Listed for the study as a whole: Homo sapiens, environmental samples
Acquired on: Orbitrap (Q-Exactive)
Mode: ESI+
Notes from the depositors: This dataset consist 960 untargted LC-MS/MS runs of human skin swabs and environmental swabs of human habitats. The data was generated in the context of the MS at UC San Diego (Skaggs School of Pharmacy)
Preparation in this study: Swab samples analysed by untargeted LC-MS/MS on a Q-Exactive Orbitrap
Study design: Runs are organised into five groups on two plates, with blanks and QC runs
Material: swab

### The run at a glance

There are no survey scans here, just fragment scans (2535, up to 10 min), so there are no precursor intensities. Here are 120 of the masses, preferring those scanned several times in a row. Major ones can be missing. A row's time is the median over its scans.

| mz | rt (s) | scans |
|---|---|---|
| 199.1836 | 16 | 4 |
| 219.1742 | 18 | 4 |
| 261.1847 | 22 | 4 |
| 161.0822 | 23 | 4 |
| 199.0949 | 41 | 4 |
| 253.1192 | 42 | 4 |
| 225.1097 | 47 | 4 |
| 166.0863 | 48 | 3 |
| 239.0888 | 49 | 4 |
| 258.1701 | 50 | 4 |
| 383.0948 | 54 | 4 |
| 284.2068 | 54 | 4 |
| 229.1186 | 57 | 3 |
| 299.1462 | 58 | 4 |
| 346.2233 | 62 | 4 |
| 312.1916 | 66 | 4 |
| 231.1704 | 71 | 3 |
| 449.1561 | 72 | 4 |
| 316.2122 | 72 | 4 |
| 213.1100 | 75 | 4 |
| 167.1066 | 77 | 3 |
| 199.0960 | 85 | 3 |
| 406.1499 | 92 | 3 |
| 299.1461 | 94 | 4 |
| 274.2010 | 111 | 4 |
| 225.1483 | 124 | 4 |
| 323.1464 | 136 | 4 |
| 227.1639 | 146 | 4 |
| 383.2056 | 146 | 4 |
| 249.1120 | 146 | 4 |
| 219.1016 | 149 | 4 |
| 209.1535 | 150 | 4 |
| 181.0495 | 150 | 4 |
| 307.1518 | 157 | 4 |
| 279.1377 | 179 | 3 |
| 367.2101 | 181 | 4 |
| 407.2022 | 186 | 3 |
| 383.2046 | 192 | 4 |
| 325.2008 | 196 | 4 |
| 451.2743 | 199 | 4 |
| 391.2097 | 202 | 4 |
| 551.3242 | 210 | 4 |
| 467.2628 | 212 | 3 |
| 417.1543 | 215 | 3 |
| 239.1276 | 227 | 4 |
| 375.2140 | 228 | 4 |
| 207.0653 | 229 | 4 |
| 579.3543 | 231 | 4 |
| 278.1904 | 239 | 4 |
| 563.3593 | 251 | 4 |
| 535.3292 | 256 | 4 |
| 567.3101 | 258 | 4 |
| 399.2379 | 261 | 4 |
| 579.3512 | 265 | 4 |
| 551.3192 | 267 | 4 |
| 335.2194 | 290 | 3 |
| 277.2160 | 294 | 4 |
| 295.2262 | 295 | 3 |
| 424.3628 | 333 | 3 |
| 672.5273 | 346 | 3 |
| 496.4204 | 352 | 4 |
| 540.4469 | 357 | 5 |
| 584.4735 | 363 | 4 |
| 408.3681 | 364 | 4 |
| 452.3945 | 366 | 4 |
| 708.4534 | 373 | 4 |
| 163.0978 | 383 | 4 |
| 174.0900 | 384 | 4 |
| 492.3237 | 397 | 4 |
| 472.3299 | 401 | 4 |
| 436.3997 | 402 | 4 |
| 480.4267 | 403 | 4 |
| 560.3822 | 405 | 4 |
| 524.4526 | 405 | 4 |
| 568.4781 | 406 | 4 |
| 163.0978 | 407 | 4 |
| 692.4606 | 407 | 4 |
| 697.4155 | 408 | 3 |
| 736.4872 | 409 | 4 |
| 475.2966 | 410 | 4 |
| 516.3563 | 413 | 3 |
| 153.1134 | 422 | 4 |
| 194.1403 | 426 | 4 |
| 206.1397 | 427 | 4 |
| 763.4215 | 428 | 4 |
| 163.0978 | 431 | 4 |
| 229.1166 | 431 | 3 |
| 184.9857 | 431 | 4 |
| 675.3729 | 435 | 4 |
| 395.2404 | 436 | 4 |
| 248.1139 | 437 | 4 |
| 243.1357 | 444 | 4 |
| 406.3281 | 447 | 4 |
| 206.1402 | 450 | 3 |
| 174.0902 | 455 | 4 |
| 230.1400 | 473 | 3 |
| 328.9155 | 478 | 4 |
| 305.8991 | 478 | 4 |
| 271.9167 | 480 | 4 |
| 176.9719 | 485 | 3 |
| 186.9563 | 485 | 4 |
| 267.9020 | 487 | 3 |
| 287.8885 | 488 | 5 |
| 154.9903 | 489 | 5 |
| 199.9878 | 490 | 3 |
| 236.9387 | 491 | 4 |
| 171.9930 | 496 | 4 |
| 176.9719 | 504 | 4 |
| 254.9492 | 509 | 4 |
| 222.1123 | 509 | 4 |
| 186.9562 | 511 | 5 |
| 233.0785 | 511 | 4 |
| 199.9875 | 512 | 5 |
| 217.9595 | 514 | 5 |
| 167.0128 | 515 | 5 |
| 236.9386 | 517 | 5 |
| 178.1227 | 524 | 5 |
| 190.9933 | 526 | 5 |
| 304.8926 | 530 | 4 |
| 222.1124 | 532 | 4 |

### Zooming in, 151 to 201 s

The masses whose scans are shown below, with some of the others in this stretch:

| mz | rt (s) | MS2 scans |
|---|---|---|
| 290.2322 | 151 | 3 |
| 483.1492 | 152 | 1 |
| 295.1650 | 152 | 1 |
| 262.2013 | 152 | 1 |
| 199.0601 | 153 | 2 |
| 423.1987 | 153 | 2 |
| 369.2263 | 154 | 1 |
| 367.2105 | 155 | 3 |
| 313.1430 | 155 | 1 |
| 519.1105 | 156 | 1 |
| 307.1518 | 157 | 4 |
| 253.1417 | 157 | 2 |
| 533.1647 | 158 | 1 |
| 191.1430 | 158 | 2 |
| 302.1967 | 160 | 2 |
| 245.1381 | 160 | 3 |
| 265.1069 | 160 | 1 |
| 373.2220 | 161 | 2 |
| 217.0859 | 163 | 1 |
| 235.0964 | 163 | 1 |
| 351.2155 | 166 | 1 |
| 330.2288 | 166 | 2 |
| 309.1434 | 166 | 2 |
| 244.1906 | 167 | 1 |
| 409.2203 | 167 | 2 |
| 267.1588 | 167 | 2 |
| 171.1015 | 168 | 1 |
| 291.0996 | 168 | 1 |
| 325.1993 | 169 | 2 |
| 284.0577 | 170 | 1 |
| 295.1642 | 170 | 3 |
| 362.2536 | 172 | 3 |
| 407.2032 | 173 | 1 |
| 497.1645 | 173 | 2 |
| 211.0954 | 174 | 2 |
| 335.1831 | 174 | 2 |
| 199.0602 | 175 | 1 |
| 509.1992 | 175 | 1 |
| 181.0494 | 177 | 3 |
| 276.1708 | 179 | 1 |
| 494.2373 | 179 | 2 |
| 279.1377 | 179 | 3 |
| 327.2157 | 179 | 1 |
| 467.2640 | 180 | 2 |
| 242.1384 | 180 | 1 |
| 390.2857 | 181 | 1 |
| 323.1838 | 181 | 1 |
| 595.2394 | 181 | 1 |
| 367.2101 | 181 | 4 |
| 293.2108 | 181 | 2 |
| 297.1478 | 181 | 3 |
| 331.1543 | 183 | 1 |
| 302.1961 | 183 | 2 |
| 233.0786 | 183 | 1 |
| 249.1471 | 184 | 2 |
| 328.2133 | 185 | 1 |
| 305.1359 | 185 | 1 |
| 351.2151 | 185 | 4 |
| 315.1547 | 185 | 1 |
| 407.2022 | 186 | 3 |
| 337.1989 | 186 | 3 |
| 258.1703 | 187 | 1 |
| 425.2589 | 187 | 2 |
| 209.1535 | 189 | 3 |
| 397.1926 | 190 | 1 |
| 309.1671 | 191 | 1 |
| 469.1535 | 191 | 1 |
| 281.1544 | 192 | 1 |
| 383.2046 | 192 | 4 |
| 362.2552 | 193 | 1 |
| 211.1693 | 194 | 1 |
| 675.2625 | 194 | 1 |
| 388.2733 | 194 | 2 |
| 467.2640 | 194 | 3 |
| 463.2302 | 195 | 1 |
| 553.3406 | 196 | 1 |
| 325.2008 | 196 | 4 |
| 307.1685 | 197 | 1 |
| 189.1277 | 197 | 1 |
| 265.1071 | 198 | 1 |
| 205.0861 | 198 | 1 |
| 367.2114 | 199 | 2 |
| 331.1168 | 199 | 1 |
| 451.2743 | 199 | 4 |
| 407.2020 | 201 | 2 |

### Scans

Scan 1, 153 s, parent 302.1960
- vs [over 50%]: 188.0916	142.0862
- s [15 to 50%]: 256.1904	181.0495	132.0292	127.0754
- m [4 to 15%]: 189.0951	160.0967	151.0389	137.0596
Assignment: Ion C15H28NO5+, likely [M+H]+ of C15H27NO5; structure open. Confidence 0.95.
Peak formulas, by exact mass:
  127.0754 C7H11O2+
  132.0292 C4H6NO4+
  137.0596 C8H9O2+
  142.0862 C7H12NO2+
  151.0389 C8H7O3+
  160.0967 C7H14NO3+
  188.0916 C8H14NO4+
  256.1904 C14H26NO3+ (loss of CH2O2)

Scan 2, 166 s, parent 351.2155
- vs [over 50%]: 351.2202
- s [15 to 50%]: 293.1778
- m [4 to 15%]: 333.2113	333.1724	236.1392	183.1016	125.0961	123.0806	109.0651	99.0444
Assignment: By mass alone: 109.0651 C7H9O+, 99.0444 C5H7O2+.

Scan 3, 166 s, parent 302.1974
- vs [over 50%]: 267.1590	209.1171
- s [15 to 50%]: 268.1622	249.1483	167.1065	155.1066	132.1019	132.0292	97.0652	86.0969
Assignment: Ion formula probably C15H28NO5+. This scan alone may not settle the call. Confidence 0.82.
Peak formulas, by exact mass:
  97.0652 C6H9O+
  155.1066 C9H15O2+
  167.1065 C10H15O2+
  209.1171 C12H17O3+
  249.1483 C15H21O3+ (loss of 2 H2O + NH3)
  267.1590 C15H23O4+ (loss of H2O + NH3)

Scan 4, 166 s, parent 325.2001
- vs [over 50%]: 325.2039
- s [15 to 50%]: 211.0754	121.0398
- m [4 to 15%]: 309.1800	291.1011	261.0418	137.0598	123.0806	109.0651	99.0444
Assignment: By mass alone: 109.0651 C7H9O+, 99.0444 C5H7O2+.

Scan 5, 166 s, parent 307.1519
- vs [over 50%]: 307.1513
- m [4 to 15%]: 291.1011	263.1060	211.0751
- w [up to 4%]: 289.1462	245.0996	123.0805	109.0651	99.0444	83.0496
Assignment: Composition C15H24NaO5+; not identified further. This scan alone may not settle the call.

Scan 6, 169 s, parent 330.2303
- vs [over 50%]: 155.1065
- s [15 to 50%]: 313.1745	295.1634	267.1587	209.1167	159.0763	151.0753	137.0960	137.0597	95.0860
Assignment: By mass alone: 95.0860 C7H11+.

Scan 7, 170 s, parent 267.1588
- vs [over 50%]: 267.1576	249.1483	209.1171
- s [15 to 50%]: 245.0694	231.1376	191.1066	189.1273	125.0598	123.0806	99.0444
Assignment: Ion C15H23O4+, likely [M+H]+ of C15H22O4; structure open. Confidence 0.80.
Peak formulas, by exact mass:
  99.0444 C5H7O2+
  123.0806 C8H11O+
  125.0598 C7H9O2+
  189.1273 C13H17O+ (loss of C2H6O3)
  191.1066 C12H15O2+ (loss of C3H8O2)
  209.1171 C12H17O3+ (loss of C3H6O)
  231.1376 C15H19O2+ (loss of 2 H2O)
  249.1483 C15H21O3+ (loss of H2O)
  267.1576 C15H23O4+ (precursor)

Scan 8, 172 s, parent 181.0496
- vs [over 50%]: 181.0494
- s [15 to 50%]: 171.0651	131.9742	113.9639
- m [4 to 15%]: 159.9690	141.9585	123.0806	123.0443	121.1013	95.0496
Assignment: Composition C9H9O4+; not identified further.

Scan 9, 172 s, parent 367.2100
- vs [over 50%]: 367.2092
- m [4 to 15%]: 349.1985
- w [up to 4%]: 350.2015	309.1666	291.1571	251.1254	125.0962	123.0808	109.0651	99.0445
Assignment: Ion formula probably C18H32NaO6+. Confidence 0.77.
Peak formulas, by exact mass:
  99.0445 C5H7O2+
  109.0651 C7H9O+
  123.0808 C8H11O+
  125.0962 C8H13O+
  251.1254 C12H20NaO4+
  291.1571 C15H24NaO4+ (loss of C3H8O2)
  309.1666 C15H26NaO5+ (loss of C3H6O)
  349.1985 C18H30NaO5+ (loss of H2O)
  367.2092 C18H32NaO6+ (precursor)

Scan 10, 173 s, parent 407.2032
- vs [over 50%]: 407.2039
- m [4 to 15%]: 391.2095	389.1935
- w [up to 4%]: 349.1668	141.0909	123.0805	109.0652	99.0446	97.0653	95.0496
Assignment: Composition C20H32NaO7+; not identified further. This scan alone may not settle the call.

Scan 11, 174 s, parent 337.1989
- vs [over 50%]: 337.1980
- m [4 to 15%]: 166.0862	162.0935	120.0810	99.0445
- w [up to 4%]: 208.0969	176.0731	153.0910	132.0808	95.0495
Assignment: By mass alone: 132.0808 C9H10N+, 120.0810 C8H10N+, 99.0445 C5H7O2+, 95.0495 C6H7O+. Often a marker: 120.0810 (phenylalanine immonium); isomers are possible.

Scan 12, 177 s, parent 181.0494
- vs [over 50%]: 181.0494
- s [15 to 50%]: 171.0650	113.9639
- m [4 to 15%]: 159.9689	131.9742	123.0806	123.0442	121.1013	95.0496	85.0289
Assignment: Composition C9H9O4+; not identified further.

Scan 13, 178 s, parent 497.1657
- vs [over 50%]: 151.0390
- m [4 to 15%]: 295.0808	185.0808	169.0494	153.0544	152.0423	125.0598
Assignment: Tentatively COc1cc(C(=O)OCC2OC(Oc3cc(OC)c(OC)c(OC)c3)C(O)C(O)C2O)ccc1O or a related isomer (C23H28O12, [M+H]+). Confidence 0.53.
Peak formulas, by exact mass:
  125.0598 C7H9O2+
  151.0390 C8H7O3+
  153.0544 C8H9O3+
  169.0494 C8H9O4+
  185.0808 C9H13O4+
  295.0808 C14H15O7+

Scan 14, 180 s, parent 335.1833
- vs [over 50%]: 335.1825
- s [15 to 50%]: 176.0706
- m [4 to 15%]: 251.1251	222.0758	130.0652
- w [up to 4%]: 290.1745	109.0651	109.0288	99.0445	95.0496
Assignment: Ion formula probably C17H28NaO5+. This scan alone may not settle the call.

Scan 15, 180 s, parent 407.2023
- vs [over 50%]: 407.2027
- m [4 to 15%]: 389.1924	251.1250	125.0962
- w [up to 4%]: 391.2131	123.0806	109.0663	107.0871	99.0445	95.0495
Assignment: Composition C20H32NaO7+; not identified further. This scan alone may not settle the call.

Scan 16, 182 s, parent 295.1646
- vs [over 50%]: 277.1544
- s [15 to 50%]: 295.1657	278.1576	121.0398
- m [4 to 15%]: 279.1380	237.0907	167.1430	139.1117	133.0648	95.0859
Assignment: Likely metal adduct ion. Confidence 0.53.

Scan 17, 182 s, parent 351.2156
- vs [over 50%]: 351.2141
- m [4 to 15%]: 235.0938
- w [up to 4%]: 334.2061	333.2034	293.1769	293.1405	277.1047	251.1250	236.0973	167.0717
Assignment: Ion formula probably C18H32NaO5+. Confidence 0.61.
Peak formulas, by exact mass:
  235.0938 C11H16NaO4+
  251.1250 C12H20NaO4+
  333.2034 C18H30NaO4+ (loss of H2O)
  351.2141 C18H32NaO5+ (precursor)

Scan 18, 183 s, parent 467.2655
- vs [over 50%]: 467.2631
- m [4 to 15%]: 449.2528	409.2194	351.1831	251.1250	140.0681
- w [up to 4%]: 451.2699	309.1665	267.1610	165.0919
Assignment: By mass alone: 165.0919 C10H13O2+.

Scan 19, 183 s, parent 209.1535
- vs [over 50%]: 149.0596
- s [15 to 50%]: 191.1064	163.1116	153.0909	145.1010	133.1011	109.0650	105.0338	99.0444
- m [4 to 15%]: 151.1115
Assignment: Ion C13H21O2+, likely [M+H]+ of C13H20O2; structure open. Confidence 0.88.
Peak formulas, by exact mass:
  99.0444 C5H7O2+
  105.0338 C7H5O+
  109.0650 C7H9O+
  133.1011 C10H13+ (loss of C3H8O2)
  145.1010 C11H13+
  151.1115 C10H15O+ (loss of C3H6O)
  153.0909 C9H13O2+ (loss of C4H8)
  163.1116 C11H15O+ (loss of C2H6O)

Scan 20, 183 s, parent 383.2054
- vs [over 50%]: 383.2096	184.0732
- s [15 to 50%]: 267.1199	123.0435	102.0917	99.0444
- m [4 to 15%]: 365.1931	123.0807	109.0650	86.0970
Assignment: By mass alone: 123.0807 C8H11O+, 102.0917 C5H12NO+, 99.0444 C5H7O2+, 86.0970 C5H12N+.

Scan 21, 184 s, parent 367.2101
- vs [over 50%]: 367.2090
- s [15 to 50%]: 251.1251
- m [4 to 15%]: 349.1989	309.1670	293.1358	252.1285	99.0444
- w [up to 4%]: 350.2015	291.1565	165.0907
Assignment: Reads as magnesium adduct ion (MgC16H36O5Cl+). Confidence 0.67.

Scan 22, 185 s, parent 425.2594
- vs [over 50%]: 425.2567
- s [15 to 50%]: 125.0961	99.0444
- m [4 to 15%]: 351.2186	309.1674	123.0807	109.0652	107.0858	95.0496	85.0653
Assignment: By mass alone: 123.0807 C8H11O+, 109.0652 C7H9O+, 107.0858 C8H11+, 99.0444 C5H7O2+, 95.0496 C6H7O+, 85.0653 C5H9O+.

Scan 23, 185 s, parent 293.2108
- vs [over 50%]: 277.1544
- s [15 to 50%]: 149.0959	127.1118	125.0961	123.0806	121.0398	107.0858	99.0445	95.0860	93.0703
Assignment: Composition C18H29O3+; not identified further. Confidence 1.00.
Peak formulas, by exact mass:
  93.0703 C7H9+
  95.0860 C7H11+
  99.0445 C5H7O2+
  107.0858 C8H11+
  123.0806 C8H11O+
  125.0961 C8H13O+
  127.1118 C8H15O+
  149.0959 C10H13O+

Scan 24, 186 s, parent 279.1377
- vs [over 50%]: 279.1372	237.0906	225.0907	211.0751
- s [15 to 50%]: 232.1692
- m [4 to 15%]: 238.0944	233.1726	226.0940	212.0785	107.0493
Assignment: Tentatively Oc1ccc2cc1Oc1ccc(cc1)CCC=CC=CC2 or a related isomer (C19H18O2, [M+H]+). Confidence 0.51.
Peak formulas, by exact mass:
  107.0493 C7H7O+
  211.0751 C14H11O2+ (loss of C5H8)
  225.0907 C15H13O2+ (loss of C4H6)
  237.0906 C16H13O2+ (loss of C3H6)
  279.1372 C19H19O2+ (precursor)
Possible structures for C19H18O2 [M+H]+ (probability):
  Oc1ccc2cc1Oc1ccc(cc1)CCC=CC=CC2 41%
  Oc1ccc2cc1-c1cc(ccc1O)CCC=CC=CC2 3%
  none of these 56%

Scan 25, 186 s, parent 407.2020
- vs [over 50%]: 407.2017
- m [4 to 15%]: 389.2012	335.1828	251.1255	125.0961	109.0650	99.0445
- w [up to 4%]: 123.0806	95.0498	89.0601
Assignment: Ion C20H32NaO7+, likely [M+Na]+ of C20H32O7; structure open. This scan alone may not settle the call. Confidence 0.81.
Peak formulas, by exact mass:
  89.0601 C4H9O2+
  95.0498 C6H7O+
  99.0445 C5H7O2+
  109.0650 C7H9O+
  123.0806 C8H11O+
  125.0961 C8H13O+
  251.1255 C12H20NaO4+
  335.1828 C17H28NaO5+ (loss of C3H4O2)
  407.2017 C20H32NaO7+ (precursor)

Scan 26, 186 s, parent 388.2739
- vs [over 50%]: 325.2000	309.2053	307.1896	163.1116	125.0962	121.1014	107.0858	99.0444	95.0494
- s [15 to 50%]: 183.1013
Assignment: By mass alone: 121.1014 C9H13+, 107.0858 C8H11+, 99.0444 C5H7O2+, 95.0494 C6H7O+.

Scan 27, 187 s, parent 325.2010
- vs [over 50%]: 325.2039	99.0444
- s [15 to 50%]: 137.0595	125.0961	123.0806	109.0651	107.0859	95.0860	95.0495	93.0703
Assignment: By mass alone: 109.0651 C7H9O+, 107.0859 C8H11+, 99.0444 C5H7O2+, 95.0860 C7H11+, 95.0495 C6H7O+, 93.0703 C7H9+. Formula candidates: C18H29O5+ 0.50. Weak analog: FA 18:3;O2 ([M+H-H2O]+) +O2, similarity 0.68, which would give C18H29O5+.

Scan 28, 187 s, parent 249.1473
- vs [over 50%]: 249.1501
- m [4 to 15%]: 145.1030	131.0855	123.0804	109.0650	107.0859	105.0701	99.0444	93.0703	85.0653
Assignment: Composition C15H21O3+; not identified further. This scan alone may not settle the call. Confidence 0.92.
Peak formulas, by exact mass:
  85.0653 C5H9O+
  93.0703 C7H9+
  99.0444 C5H7O2+
  105.0701 C8H9+
  107.0859 C8H11+
  109.0650 C7H9O+
  123.0804 C8H11O+
  131.0855 C10H11+
  249.1501 C15H21O3+ (precursor)

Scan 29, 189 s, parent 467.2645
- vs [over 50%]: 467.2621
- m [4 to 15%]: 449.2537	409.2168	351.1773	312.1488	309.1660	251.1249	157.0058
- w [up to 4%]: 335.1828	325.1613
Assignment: Ion formula probably C23H40NaO8+. This scan alone may not settle the call. Confidence 0.73.
Peak formulas, by exact mass:
  251.1249 C12H20NaO4+
  309.1660 C15H26NaO5+
  325.1613 C15H26NaO6+
  335.1828 C17H28NaO5+
  351.1773 C17H28NaO6+
  449.2537 C23H38NaO7+ (loss of H2O)
  467.2621 C23H40NaO8+ (precursor)

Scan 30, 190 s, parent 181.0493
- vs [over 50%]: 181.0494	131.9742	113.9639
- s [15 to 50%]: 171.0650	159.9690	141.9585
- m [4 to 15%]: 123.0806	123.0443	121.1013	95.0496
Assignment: Composition C9H9O4+; not identified further. Some main peaks are unassigned, so the spectrum may be mixed.

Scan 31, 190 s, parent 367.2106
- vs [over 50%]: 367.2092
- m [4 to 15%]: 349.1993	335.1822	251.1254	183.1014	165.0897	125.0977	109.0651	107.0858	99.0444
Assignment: Losses from the precursor: H2O to 349.1993. By mass alone: 109.0651 C7H9O+, 107.0858 C8H11+, 99.0444 C5H7O2+.

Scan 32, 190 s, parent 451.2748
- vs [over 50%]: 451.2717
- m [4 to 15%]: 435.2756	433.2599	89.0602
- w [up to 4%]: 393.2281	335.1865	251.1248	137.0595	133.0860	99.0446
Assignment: By mass alone: 99.0446 C5H7O2+, 89.0602 C4H9O2+. Often a marker: 89.0602 (polyethylene glycol unit); isomers are possible.

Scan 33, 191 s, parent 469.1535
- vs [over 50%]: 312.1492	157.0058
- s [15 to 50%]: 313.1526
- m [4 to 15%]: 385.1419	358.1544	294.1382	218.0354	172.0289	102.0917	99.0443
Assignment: Reads as iron adduct ion (FeC16H34N4O6Cl+). Confidence 0.59.

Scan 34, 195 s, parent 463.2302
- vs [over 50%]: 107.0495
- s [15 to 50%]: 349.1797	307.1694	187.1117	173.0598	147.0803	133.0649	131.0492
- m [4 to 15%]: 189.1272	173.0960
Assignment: C25H34O8, [M+H]+: 2-[1,7-bis(4-hydroxyphenyl)heptan-3-yloxy]-6-(hydroxymethyl)oxane-3,4,5-triol or an isomer (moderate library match). OCC1OC(OC(CCCCc2ccc(O)cc2)CCc2ccc(O)cc2)C(O)C(O)C1O.
Peak formulas, by exact mass:
  107.0495 C7H7O+
  131.0492 C9H7O+
  133.0649 C9H9O+
  147.0803 C10H11O+
  173.0598 C11H9O2+
  173.0960 C12H13O+
  187.1117 C13H15O+
  189.1272 C13H17O+
  349.1797 C23H25O3+

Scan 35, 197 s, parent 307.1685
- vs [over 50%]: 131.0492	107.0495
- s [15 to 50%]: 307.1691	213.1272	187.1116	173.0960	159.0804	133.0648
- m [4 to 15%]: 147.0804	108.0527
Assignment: Composition C21H23O2+; not identified further. Confidence 0.98.
Peak formulas, by exact mass:
  107.0495 C7H7O+
  131.0492 C9H7O+
  133.0648 C9H9O+
  147.0804 C10H11O+
  159.0804 C11H11O+
  173.0960 C12H13O+
  187.1116 C13H15O+
  213.1272 C15H17O+ (loss of C6H6O)
  307.1691 C21H23O2+ (precursor)

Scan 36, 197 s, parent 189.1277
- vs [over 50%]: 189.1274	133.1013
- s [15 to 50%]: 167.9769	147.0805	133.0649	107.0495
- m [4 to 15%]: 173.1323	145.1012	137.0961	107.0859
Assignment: Composition C13H17O+; not identified further. Confidence 0.95.
Peak formulas, by exact mass:
  107.0495 C7H7O+ (loss of C6H10)
  107.0859 C8H11+ (loss of C5H6O)
  133.0649 C9H9O+ (loss of C4H8)
  133.1013 C10H13+ (loss of C3H4O)
  137.0961 C9H13O+ (loss of C4H4)
  145.1012 C11H13+ (loss of C2H4O)
  147.0805 C10H11O+ (loss of C3H6)
  189.1274 C13H17O+ (precursor)

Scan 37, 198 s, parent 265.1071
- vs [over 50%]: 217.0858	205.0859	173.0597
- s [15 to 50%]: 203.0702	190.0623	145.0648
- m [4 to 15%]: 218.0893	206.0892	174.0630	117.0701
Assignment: Composition C14H17O5+; not identified further. Confidence 1.00.
Peak formulas, by exact mass:
  117.0701 C9H9+
  145.0648 C10H9O+
  173.0597 C11H9O2+ (loss of C3H8O3)
  190.0623 C11H10O3+•
  203.0702 C12H11O3+ (loss of C2H6O2)
  205.0859 C12H13O3+ (loss of C2H4O2)
  217.0858 C13H13O3+ (loss of CH4O2)

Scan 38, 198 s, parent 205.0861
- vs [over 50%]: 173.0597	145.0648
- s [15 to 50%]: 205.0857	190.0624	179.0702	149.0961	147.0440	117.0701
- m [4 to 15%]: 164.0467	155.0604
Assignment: Composition C12H13O3+; not identified further. Confidence 1.00.
Peak formulas, by exact mass:
  117.0701 C9H9+ (loss of C3H4O3)
  145.0648 C10H9O+ (loss of C2H4O2)
  147.0440 C9H7O2+ (loss of C3H6O)
  149.0961 C10H13O+ (loss of C2O2)
  164.0467 C9H8O3+•
  173.0597 C11H9O2+ (loss of CH4O)
  179.0702 C10H11O3+ (loss of C2H2)
  190.0624 C11H10O3+•
  205.0857 C12H13O3+ (precursor)

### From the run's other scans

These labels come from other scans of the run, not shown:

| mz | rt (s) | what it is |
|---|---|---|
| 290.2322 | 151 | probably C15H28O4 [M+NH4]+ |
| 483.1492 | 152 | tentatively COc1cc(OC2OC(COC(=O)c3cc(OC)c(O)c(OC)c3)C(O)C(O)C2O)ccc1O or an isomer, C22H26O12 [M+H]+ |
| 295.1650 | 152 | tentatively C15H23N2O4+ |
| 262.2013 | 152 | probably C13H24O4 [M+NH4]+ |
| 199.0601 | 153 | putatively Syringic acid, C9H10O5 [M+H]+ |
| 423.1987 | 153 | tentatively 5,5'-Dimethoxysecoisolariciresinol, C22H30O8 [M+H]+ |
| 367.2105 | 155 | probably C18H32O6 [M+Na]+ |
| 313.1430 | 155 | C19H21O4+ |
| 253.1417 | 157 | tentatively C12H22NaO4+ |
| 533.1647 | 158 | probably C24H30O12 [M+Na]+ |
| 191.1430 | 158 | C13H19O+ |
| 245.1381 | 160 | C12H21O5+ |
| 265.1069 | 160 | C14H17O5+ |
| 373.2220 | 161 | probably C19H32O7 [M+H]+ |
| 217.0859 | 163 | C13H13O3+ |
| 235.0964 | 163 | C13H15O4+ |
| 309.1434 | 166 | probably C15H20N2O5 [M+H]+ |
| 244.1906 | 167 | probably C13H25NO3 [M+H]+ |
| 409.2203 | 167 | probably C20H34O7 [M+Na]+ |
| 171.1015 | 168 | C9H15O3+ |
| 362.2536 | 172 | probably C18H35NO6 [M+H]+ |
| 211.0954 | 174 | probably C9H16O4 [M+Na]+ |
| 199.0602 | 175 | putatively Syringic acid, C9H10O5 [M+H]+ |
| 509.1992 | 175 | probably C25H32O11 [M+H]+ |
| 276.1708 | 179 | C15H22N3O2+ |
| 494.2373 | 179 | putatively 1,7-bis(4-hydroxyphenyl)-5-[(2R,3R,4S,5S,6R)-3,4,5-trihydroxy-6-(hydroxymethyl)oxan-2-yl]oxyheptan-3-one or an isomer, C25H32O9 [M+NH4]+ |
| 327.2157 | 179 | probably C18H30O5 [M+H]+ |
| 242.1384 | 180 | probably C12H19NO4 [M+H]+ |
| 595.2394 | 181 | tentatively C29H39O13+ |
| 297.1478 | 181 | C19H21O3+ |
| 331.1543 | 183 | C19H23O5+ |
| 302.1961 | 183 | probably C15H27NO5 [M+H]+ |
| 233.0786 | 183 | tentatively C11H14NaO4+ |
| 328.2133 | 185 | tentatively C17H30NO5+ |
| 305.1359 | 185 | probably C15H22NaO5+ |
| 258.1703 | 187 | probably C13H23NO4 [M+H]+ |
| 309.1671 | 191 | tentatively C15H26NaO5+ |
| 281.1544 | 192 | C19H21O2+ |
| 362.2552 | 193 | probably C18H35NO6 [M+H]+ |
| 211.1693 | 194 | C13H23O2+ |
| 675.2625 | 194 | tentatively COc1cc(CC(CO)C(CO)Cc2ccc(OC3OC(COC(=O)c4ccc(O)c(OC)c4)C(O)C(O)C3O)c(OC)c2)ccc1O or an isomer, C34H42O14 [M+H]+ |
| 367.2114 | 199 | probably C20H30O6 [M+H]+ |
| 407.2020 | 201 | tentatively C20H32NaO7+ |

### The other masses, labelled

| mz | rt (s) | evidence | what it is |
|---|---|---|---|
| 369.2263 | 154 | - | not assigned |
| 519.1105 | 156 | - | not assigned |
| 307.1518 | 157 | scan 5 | probably C15H24NaO5+ |
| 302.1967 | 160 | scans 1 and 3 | probably C15H27NO5 [M+H]+ |
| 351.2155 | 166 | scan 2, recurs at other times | not assigned (perhaps background, or a peak's tail) |
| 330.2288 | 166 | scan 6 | not assigned |
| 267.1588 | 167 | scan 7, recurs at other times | probably C15H22O4 [M+H]+ (perhaps background, or a peak's tail) |
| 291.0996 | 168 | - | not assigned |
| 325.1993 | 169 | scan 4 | not assigned |
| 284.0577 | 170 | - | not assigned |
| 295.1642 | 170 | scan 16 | probably a metal adduct ion |
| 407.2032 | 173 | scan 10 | probably C20H32NaO7+ |
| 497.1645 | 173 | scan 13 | tentatively COc1cc(C(=O)OCC2OC(Oc3cc(OC)c(OC)c(OC)c3)C(O)C(O)C2O)ccc1O or an isomer, C23H28O12 [M+H]+ |
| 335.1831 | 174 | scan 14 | tentatively C17H28NaO5+ |
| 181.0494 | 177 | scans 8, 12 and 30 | probably C9H9O4+ |
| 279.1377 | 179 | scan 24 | tentatively Oc1ccc2cc1Oc1ccc(cc1)CCC=CC=CC2 or an isomer, C19H18O2 [M+H]+ |
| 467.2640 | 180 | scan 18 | not assigned |
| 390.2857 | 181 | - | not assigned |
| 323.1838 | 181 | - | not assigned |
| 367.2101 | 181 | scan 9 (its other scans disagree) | tentatively C18H32NaO6+ |
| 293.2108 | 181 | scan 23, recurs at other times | C18H29O3+ (perhaps background, or a peak's tail) |
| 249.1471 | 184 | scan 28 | probably C15H21O3+ |
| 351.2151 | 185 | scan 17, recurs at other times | tentatively C18H32NaO5+ (perhaps background, or a peak's tail) |
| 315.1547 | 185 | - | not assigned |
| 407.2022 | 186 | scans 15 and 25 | probably C20H32O7 [M+Na]+ |
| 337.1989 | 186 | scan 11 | not assigned |
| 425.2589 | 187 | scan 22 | not assigned |
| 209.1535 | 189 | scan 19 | probably C13H20O2 [M+H]+ |
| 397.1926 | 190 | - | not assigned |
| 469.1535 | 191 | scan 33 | probably an iron adduct ion |
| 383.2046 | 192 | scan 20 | not assigned |
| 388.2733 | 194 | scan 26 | not assigned |
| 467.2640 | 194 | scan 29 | tentatively C23H40NaO8+ |
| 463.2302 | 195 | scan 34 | tentatively 2-[1,7-bis(4-hydroxyphenyl)heptan-3-yloxy]-6-(hydroxymethyl)oxane-3,4,5-triol or an isomer, C25H34O8 [M+H]+ |
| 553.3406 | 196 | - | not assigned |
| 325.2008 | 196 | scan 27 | not assigned |
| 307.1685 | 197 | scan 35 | C21H23O2+ |
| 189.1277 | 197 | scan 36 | C13H17O+ |
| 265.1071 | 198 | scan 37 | C14H17O5+ |
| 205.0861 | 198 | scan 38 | C12H13O3+ |
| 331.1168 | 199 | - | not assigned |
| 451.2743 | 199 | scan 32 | not assigned |